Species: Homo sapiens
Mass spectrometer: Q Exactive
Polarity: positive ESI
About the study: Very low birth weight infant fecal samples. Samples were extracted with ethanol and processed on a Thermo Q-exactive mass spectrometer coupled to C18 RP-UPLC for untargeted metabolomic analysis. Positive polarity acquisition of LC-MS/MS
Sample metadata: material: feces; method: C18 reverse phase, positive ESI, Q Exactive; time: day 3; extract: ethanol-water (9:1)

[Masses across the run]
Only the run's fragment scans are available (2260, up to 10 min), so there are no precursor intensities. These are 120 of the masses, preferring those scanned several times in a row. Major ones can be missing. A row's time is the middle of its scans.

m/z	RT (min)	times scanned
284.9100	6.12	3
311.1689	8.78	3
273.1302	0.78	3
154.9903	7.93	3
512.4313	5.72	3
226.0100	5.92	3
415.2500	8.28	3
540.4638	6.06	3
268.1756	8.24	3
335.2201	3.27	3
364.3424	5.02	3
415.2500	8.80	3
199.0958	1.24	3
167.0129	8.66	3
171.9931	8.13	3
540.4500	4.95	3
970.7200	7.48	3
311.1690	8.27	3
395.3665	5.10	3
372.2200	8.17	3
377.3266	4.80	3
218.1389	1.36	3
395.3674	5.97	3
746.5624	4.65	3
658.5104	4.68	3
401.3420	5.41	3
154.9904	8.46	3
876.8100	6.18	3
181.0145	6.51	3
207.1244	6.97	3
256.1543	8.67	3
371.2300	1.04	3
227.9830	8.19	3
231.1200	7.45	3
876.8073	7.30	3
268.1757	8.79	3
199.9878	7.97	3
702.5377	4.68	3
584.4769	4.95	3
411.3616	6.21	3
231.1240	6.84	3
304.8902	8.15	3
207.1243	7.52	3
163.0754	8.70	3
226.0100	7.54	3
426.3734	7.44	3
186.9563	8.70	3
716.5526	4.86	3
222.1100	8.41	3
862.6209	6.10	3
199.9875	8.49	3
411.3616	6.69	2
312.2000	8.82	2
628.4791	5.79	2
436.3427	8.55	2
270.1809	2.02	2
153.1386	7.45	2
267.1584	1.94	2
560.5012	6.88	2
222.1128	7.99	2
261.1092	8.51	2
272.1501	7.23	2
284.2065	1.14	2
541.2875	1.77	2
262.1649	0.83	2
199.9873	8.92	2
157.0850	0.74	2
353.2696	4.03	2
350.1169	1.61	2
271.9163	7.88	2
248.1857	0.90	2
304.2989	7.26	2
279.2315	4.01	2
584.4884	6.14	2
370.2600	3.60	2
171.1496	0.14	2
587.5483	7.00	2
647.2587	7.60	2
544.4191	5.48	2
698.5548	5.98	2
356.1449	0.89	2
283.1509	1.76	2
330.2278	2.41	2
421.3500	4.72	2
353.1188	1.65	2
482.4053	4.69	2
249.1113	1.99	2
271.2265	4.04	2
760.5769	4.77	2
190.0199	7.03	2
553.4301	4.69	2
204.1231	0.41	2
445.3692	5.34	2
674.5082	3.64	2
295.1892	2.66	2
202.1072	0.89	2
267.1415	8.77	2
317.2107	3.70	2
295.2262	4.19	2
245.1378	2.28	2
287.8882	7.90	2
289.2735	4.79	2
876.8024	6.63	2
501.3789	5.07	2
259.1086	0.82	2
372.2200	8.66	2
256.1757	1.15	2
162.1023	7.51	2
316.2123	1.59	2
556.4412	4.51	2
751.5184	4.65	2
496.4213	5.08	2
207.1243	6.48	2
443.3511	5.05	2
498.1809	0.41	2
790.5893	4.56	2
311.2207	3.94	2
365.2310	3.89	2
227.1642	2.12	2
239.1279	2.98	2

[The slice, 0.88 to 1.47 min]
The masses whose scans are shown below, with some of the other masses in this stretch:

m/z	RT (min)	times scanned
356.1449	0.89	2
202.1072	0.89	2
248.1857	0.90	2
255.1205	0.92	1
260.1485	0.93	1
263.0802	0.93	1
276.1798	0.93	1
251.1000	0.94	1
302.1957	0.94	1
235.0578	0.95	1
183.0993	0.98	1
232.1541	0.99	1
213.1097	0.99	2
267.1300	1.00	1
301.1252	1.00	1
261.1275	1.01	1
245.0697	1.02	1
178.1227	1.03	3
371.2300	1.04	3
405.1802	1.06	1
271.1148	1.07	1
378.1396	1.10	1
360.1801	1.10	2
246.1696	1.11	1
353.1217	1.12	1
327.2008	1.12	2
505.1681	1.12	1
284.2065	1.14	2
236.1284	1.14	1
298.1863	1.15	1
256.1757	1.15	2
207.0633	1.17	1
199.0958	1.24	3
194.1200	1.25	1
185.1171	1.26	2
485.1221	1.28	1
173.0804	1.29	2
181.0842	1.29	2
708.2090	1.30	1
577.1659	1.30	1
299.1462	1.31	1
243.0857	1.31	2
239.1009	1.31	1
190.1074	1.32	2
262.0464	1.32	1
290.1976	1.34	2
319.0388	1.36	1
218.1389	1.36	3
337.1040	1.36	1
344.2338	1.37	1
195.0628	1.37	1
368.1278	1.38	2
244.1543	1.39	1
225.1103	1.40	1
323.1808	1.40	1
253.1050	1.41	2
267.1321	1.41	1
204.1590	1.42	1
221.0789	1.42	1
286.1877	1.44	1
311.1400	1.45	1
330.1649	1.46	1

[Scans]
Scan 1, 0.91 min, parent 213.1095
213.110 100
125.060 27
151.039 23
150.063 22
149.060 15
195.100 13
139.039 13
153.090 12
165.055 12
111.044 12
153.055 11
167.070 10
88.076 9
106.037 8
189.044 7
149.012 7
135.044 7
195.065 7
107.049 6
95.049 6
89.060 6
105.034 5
Ion formula probably C9H18NaO4+. This spectrum alone may not be enough to confirm it.

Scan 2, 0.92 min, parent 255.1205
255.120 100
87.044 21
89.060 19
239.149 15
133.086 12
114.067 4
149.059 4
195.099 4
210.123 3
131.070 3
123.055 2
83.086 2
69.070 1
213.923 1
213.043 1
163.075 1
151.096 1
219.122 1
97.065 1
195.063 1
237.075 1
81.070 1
Ion C11H20NaO5+, likely [M+Na]+ of C11H20O5; structure open. This scan alone may not settle the call. (p = 0.73).
Peak assignments:
- 69.070 = C5H9+
- 81.070 = C6H9+
- 83.086 = C6H11+
- 87.044 = C4H7O2+
- 89.060 = C4H9O2+
- 97.065 = C6H9O+
- 131.070 = C6H11O3+
- 133.086 = C6H13O3+
- 149.059 = C9H9O2+
- 151.096 = C6H15O4+
- 163.075 = C10H11O2+
- 195.063 = C8H12NaO4+ loss of C3H8O
- 195.099 = C9H16NaO3+ loss of C2H4O2
- 219.122 = C10H19O5+ loss of CHNa
- 255.120 = C11H20NaO5+ (precursor)

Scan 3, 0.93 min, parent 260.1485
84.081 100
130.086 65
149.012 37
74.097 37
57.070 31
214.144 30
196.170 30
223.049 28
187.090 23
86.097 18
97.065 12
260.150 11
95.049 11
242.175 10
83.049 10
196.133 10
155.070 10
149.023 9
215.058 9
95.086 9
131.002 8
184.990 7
Ion C12H22NO5+, likely [M+H]+ of C12H21NO5; structure open. (p = 0.77). Likely class: Carboxylic acids and derivatives.
Peak assignments:
- 57.070 = C4H9+
- 74.097 = C4H12N+
- 83.049 = C5H7O+
- 84.081 = C5H10N+
- 86.097 = C5H12N+
- 95.049 = C6H7O+
- 95.086 = C7H11+
- 97.065 = C6H9O+
- 130.086 = C6H12NO2+
- 155.070 = C8H11O3+
- 196.133 = C11H18NO2+ loss of CH2O2 + H2O
- 214.144 = C11H20NO3+ loss of CH2O2
- 260.150 = C12H22NO5+ (precursor)

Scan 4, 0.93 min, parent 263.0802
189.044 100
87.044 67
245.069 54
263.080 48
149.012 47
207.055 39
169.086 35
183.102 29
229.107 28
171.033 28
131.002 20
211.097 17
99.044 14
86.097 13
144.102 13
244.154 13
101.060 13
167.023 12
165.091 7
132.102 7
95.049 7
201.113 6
Mass differences fit H2O to 245.069. Fragments with one fitting formula: 144.102 C7H14NO2+, 87.044 C4H7O2+, 86.097 C5H12N+.

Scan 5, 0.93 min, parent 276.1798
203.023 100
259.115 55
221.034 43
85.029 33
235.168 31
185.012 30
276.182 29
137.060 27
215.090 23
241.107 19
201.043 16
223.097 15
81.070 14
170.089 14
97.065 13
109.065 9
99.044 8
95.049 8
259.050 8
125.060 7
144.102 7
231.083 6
Ion formula probably C13H26NO5+. This scan alone may not settle the call. Much of the strong signal is not assigned to this ion.

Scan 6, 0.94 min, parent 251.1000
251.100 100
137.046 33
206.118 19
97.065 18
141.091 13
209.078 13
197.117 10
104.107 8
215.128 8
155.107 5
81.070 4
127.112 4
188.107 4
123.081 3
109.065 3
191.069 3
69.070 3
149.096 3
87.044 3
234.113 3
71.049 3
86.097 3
Ion formula probably C10H16N2NaO4+. Another ion of the same compound would help confirm this. (p = 0.73).
Peak assignments:
- 69.070 = C5H9+
- 71.049 = C4H7O+
- 81.070 = C6H9+
- 86.097 = C5H12N+
- 87.044 = C4H7O2+
- 97.065 = C6H9O+
- 104.107 = C5H14NO+
- 109.065 = C7H9O+
- 123.081 = C8H11O+
- 127.112 = C8H15O+
- 141.091 = C8H13O2+
- 155.107 = C9H15O2+ loss of CHN2NaO2
- 191.069 = C9H12NaO3+ loss of CH4N2O
- 209.078 = C9H14NaO4+ loss of CH2N2
- 251.100 = C10H16N2NaO4+ (precursor)

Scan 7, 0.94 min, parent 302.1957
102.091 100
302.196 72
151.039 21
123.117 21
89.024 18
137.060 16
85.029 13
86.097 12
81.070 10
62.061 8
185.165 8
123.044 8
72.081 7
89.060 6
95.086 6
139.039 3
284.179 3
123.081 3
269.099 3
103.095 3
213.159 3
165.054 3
Tentatively CC1(C)CC(OC(=O)CCC(=O)O)CC(C)(C)N1CCO (C15H27NO5, [M+H]+). (p = 0.68).
Peak assignments:
- 62.061 = C2H8NO+
- 72.081 = C4H10N+
- 81.070 = C6H9+
- 85.029 = C4H5O2+
- 86.097 = C5H12N+
- 89.024 = C3H5O3+
- 89.060 = C4H9O2+
- 95.086 = C7H11+
- 102.091 = C5H12NO+
- 123.044 = C7H7O2+
- 123.117 = C9H15+
- 137.060 = C8H9O2+
- 151.039 = C8H7O3+
- 302.196 = C15H28NO5+ (precursor)
Chance of each structure for C15H27NO5 [M+H]+:
- CC1(C)CC(OC(=O)CCC(=O)O)CC(C)(C)N1CCO (68%)
- not listed (32%)

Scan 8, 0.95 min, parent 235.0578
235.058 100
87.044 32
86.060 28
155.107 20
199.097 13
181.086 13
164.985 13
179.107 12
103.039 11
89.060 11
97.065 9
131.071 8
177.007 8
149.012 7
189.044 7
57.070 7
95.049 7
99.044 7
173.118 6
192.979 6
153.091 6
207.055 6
Ion formula probably C10H12NaO5+. Another ion of the same compound would help confirm this.

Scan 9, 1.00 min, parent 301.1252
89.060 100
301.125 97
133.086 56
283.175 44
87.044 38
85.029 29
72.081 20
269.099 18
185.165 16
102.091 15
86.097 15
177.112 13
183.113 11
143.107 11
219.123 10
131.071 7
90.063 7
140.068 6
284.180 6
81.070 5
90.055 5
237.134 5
Mass differences fit CH4O to 269.099. Fragments with one fitting formula: 143.107 C8H15O2+, 90.055 C3H8NO2+, 89.060 C4H9O2+, 87.044 C4H7O2+, 86.097 C5H12N+, 85.029 C4H5O2+, 81.070 C6H9+, 72.081 C4H10N+. Possible markers: 89.060 (polyethylene glycol unit), 86.097 (leucine or isoleucine immonium).

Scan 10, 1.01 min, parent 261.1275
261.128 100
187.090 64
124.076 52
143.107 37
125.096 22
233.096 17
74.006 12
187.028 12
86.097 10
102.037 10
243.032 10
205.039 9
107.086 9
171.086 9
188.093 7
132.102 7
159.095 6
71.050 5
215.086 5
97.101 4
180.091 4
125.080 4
Mass differences fit C2H4 to 233.096. Fragments with one fitting formula: 107.086 C8H11+, 97.101 C7H13+, 86.097 C5H12N+, 71.050 C4H7O+. Possible markers: 86.097 (leucine or isoleucine immonium). Tentative formulas, best first: C11H21N2O3S+ 0.13.

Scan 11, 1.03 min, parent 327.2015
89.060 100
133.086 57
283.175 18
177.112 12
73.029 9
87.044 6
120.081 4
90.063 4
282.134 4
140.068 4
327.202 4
Tentatively heptaethylene glycol, OCCOCCOCCOCCOCCOCCOCCO (C14H30O8, [M+H]+). (p = 0.58). Likely class: Organooxygen compounds.
Peak assignments:
- 73.029 = C3H5O2+
- 87.044 = C4H7O2+
- 89.060 = C4H9O2+
- 133.086 = C6H13O3+
- 177.112 = C8H17O4+
- 283.175 = C12H27O7+ loss of C2H4O
- 327.202 = C14H31O8+ (precursor)
Chance of each structure for C14H30O8 [M+H]+:
- heptaethylene glycol, OCCOCCOCCOCCOCCOCCOCCO (58%)
- not listed (42%)

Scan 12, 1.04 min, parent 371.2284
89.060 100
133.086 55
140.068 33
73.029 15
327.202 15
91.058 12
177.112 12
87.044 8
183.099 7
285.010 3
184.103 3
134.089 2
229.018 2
Likely Octaethylene glycol, OCCOCCOCCOCCOCCOCCOCCOCCO (C16H34O9, [M+H]+). (p = 0.88).
Peak assignments:
- 73.029 = C3H5O2+
- 87.044 = C4H7O2+
- 89.060 = C4H9O2+ (piece *CCOCCO)
- 133.086 = C6H13O3+ (piece *CCOCCOCCO)
- 177.112 = C8H17O4+ (piece *CCOCCOCCOCCO)
- 327.202 = C14H31O8+ loss of C2H4O
Chance of each structure for C16H34O9 [M+H]+:
- Octaethylene glycol, OCCOCCOCCOCCOCCOCCOCCOCCO (88%)
- not listed (12%)

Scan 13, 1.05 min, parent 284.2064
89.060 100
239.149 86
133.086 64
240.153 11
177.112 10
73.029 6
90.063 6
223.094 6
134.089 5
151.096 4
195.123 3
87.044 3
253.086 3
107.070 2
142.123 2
Tentatively 3,6,9,12,15-Pentaoxaheptadecan-1-ol, CCOCCOCCOCCOCCOCCO (C12H26O6, [M+NH4]+). (p = 0.55).
Peak assignments:
- 73.029 = C3H5O2+
- 89.060 = C4H9O2+
- 133.086 = C6H13O3+
- 151.096 = C6H15O4+
- 239.149 = C10H23O6+ loss of C2H7N
Chance of each structure for C12H26O6 [M+NH4]+:
- 3,6,9,12,15-Pentaoxaheptadecan-1-ol, CCOCCOCCOCCOCCOCCO (55%)
- not listed (45%)

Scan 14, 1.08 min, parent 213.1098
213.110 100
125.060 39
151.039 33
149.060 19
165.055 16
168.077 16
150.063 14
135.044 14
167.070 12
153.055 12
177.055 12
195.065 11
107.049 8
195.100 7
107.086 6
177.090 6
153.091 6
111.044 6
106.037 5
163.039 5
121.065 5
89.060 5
Ion formula probably C9H18NaO4+. This spectrum alone may not be enough to confirm it.

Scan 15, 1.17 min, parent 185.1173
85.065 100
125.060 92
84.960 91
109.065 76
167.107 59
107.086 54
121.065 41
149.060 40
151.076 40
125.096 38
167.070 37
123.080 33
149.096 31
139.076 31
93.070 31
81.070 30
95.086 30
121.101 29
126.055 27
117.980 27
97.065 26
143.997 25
Ion C10H17O3+, likely [M+H]+ of C10H16O3; structure open. (p = 0.82).
Peak assignments:
- 81.070 = C6H9+
- 85.065 = C5H9O+
- 93.070 = C7H9+ loss of C3H8O3
- 95.086 = C7H11+ loss of C3H6O3
- 97.065 = C6H9O+ loss of C4H8O2
- 107.086 = C8H11+ loss of C2H6O3
- 109.065 = C7H9O+ loss of C3H8O2
- 121.065 = C8H9O+
- 121.101 = C9H13+ loss of CH2O2 + H2O
- 123.080 = C8H11O+ loss of C2H6O2
- 125.060 = C7H9O2+ loss of C3H8O
- 125.096 = C8H13O+ loss of C2H4O2
- 139.076 = C8H11O2+ loss of C2H6O
- 149.096 = C10H13O+ loss of 2 H2O
- 151.076 = C9H11O2+
- 167.107 = C10H15O2+ loss of H2O

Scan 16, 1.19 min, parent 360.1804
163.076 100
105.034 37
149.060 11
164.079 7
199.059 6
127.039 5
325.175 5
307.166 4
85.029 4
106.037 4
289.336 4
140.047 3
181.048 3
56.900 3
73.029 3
Tentatively Di(propylene glycol) dibenzoate, CC(COCC(C)OC(=O)c1ccccc1)OC(=O)c1ccccc1 (C20H22O5, [M+NH4]+). (p = 0.61).
Peak assignments:
- 85.029 = C4H5O2+
- 105.034 = C7H5O+
- 127.039 = C6H7O3+
- 149.060 = C9H9O2+
- 163.076 = C10H11O2+
- 199.059 = C9H11O5+
Chance of each structure for C20H22O5 [M+NH4]+:
- Di(propylene glycol) dibenzoate, CC(COCC(C)OC(=O)c1ccccc1)OC(=O)c1ccccc1 (61%)
- 2-(2-benzoyloxypropoxy)propyl benzoate, CC(COC(=O)c1ccccc1)OCC(C)OC(=O)c1ccccc1 (14%)
- 2-(1-benzoyloxypropan-2-yloxy)propyl benzoate, CC(COC(=O)c1ccccc1)OC(C)COC(=O)c1ccccc1 (6%)
- 3-(3-benzoyloxypropoxy)propyl benzoate, O=C(OCCCOCCCOC(=O)c1ccccc1)c1ccccc1 (4%)
- not listed (15%)

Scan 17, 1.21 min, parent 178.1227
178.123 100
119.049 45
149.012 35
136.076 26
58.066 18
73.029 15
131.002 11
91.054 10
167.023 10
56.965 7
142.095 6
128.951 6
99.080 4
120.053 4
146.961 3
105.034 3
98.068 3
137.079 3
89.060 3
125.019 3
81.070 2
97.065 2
Tentatively trimethyl(phenacyl)azanium, C[N+](C)(C)CC(=O)c1ccccc1 or a related isomer (C11H16NO, [M]+). (p = 0.50).
Peak assignments:
- 58.066 = C3H8N+
- 81.070 = C6H9+ loss of C5H7NO
- 91.054 = C7H7+ loss of C4H9NO
- 97.065 = C6H9O+ loss of C5H7N
- 99.080 = C6H11O+ loss of C5H5N
- 105.034 = C7H5O+ loss of C4H11N
- 119.049 = C8H7O+ loss of C3H9N
- 136.076 = C8H10NO+ loss of C3H6
- 178.123 = C11H16NO+ (precursor)
Chance of each structure for C11H16NO [M]+:
- trimethyl(phenacyl)azanium, C[N+](C)(C)CC(=O)c1ccccc1 (47%)
- not listed (53%)

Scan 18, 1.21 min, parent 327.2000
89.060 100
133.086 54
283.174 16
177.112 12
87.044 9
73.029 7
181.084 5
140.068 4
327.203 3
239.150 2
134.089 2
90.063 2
Tentatively heptaethylene glycol, OCCOCCOCCOCCOCCOCCOCCO (C14H30O8, [M+H]+). (p = 0.58).
Peak assignments:
- 73.029 = C3H5O2+
- 87.044 = C4H7O2+
- 89.060 = C4H9O2+
- 133.086 = C6H13O3+
- 177.112 = C8H17O4+
- 283.174 = C12H27O7+ loss of C2H4O
- 327.203 = C14H31O8+ (precursor)
Chance of each structure for C14H30O8 [M+H]+:
- heptaethylene glycol, OCCOCCOCCOCCOCCOCCOCCO (58%)
- not listed (42%)

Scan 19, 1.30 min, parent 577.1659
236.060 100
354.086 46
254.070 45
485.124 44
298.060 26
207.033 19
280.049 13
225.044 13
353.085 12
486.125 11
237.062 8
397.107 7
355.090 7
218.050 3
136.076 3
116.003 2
Tentative formulas, best first: C18H35N4O13P2+ 0.13.

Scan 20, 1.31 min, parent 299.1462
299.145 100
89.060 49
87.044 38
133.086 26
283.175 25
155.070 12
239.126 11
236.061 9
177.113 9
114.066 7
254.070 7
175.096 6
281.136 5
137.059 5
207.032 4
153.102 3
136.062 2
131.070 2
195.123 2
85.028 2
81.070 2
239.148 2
Ion formula probably C13H24NaO6+. This scan alone may not settle the call. (p = 0.73).
Peak assignments:
- 87.044 = C4H7O2+
- 89.060 = C4H9O2+
- 133.086 = C6H13O3+
- 137.059 = C8H9O2+
- 155.070 = C8H11O3+
- 175.096 = C8H15O4+
- 177.113 = C8H17O4+
- 239.126 = C11H20NaO4+ loss of C2H4O2
- 281.136 = C13H22NaO5+ loss of H2O
- 299.145 = C13H24NaO6+ (precursor)

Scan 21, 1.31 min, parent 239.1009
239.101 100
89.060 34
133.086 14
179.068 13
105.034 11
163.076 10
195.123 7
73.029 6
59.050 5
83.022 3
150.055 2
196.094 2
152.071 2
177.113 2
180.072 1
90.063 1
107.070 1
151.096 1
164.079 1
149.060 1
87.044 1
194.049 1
Fragments with one fitting formula: 89.060 C4H9O2+, 73.029 C3H5O2+, 59.050 C3H7O+. Possible markers: 89.060 (polyethylene glycol unit).

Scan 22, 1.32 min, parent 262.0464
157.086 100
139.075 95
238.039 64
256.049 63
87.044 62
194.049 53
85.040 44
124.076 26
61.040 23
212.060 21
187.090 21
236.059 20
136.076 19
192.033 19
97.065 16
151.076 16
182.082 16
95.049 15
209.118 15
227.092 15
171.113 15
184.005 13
Fragments with one fitting formula: 87.044 C4H7O2+.

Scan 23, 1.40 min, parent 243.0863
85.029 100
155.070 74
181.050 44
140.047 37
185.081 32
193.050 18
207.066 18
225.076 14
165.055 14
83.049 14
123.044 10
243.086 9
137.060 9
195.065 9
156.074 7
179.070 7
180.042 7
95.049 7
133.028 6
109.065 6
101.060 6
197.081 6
Tentatively 2,3-dihydroxy-1-(4-hydroxy-3,5-dimethoxyphenyl)propan-1-one, COc1cc(C(=O)C(O)CO)cc(OC)c1O (C11H14O6, [M+H]+). (p = 0.54).
Peak assignments:
- 83.049 = C5H7O+
- 85.029 = C4H5O2+
- 95.049 = C6H7O+
- 101.060 = C5H9O2+
- 109.065 = C7H9O+
- 123.044 = C7H7O2+
- 133.028 = C8H5O2+
- 137.060 = C8H9O2+
- 140.047 = C7H8O3+•
- 155.070 = C8H11O3+ loss of C3H4O3
- 165.055 = C9H9O3+ loss of C2H6O3
- 179.070 = C10H11O3+ loss of CH2O2 + H2O
- 181.050 = C9H9O4+ loss of C2H6O2
- 185.081 = C9H13O4+ loss of C2H2O2
- 193.050 = C10H9O4+
- 195.065 = C10H11O4+ loss of CH4O2
- 197.081 = C10H13O4+ loss of CH2O2
- 207.066 = C11H11O4+ loss of 2 H2O
- 225.076 = C11H13O5+ loss of H2O
- 243.086 = C11H15O6+ (precursor)
Chance of each structure for C11H14O6 [M+H]+:
- 2,3-dihydroxy-1-(4-hydroxy-3,5-dimethoxyphenyl)propan-1-one, COc1cc(C(=O)C(O)CO)cc(OC)c1O (54%)
- methyl 2-hydroxy-2-(4-hydroxy-3,5-dimethoxyphenyl)acetate, COC(=O)C(O)c1cc(OC)c(O)c(OC)c1 (3%)
- not listed (43%)

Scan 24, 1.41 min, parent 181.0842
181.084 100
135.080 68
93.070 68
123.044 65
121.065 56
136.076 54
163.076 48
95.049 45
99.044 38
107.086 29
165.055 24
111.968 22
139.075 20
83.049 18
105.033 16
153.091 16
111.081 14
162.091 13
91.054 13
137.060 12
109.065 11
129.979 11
Ion formula probably C8H14NaO3+. This scan alone may not settle the call.

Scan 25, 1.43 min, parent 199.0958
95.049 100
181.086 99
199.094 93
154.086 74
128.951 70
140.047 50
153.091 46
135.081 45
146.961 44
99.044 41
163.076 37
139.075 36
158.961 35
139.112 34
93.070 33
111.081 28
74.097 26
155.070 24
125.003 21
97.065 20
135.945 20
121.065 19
Mass differences fit H2O to 181.086, 2 H2O to 163.076, CH2O2 to 153.091, CH2O2 + H2O to 135.081. Fragments with one fitting formula: 93.070 C7H9+.

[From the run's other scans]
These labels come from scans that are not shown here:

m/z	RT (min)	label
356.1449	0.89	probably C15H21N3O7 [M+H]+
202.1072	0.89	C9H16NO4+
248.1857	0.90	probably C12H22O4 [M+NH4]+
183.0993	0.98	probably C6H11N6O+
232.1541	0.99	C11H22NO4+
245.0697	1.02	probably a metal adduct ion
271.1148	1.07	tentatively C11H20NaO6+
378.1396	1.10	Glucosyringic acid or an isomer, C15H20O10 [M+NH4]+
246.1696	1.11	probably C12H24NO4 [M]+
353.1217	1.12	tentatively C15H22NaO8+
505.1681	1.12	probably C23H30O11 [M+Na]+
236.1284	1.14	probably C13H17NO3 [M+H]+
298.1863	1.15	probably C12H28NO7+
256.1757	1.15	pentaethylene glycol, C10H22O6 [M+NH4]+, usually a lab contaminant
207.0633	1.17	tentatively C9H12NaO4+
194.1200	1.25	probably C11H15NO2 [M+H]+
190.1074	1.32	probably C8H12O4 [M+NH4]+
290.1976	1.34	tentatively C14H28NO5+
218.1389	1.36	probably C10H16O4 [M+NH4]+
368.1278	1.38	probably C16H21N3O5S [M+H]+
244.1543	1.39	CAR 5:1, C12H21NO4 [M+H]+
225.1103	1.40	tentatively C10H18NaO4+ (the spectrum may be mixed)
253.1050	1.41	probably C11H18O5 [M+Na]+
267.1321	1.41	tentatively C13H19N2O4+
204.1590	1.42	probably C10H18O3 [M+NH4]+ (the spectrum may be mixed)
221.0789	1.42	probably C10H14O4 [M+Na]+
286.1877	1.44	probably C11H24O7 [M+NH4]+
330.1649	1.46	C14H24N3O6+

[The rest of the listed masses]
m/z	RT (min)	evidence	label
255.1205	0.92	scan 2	probably C11H20O5 [M+Na]+
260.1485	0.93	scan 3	probably C12H21NO5 [M+H]+
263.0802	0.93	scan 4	no label
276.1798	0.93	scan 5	tentatively C13H26NO5+ (the spectrum may be mixed)
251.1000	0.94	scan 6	tentatively C10H16N2NaO4+
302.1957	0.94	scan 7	tentatively CC1(C)CC(OC(=O)CCC(=O)O)CC(C)(C)N1CCO, C15H27NO5 [M+H]+, usually a lab contaminant
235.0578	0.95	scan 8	tentatively C10H12NaO5+
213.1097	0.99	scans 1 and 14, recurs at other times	tentatively C9H18NaO4+ (perhaps background, or a peak's tail)
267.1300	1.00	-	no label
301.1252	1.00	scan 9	no label
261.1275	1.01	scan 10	no label
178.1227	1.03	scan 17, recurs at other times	tentatively trimethyl(phenacyl)azanium or an isomer, C11H16NO [M]+ (perhaps background, or a peak's tail)
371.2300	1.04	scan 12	likely Octaethylene glycol, C16H34O9 [M+H]+, usually a lab contaminant
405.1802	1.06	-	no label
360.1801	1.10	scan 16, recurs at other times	tentatively Di(propylene glycol) dibenzoate, C20H22O5 [M+NH4]+, usually a lab contaminant (perhaps background, or a peak's tail)
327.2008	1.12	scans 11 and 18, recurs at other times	tentatively heptaethylene glycol, C14H30O8 [M+H]+, usually a lab contaminant (perhaps background, or a peak's tail)
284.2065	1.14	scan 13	tentatively 3,6,9,12,15-Pentaoxaheptadecan-1-ol, C12H26O6 [M+NH4]+, usually a lab contaminant
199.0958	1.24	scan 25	no label
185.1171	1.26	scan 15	probably C10H16O3 [M+H]+
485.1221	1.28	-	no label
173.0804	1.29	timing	probably [M+H]+ of the molecule that gives 190.1074 (C8H12O4)
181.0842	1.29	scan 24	tentatively C8H14NaO3+
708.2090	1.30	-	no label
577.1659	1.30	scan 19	no label
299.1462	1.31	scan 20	tentatively C13H24NaO6+
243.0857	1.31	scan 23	tentatively 2,3-dihydroxy-1-(4-hydroxy-3,5-dimethoxyphenyl)propan-1-one, C11H14O6 [M+H]+
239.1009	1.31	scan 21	no label
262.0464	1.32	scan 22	no label
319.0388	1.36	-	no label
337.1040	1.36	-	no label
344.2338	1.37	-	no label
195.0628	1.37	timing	probably [M+Na]+ of the molecule that gives 190.1074 (C8H12O4)
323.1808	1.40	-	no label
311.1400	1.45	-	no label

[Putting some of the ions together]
- At 1.32 min, 3 masses probably come from one molecule, C8H12O4: 190.1074 [M+NH4]+, 173.0804 [M+H]+ and 195.0628 [M+Na]+.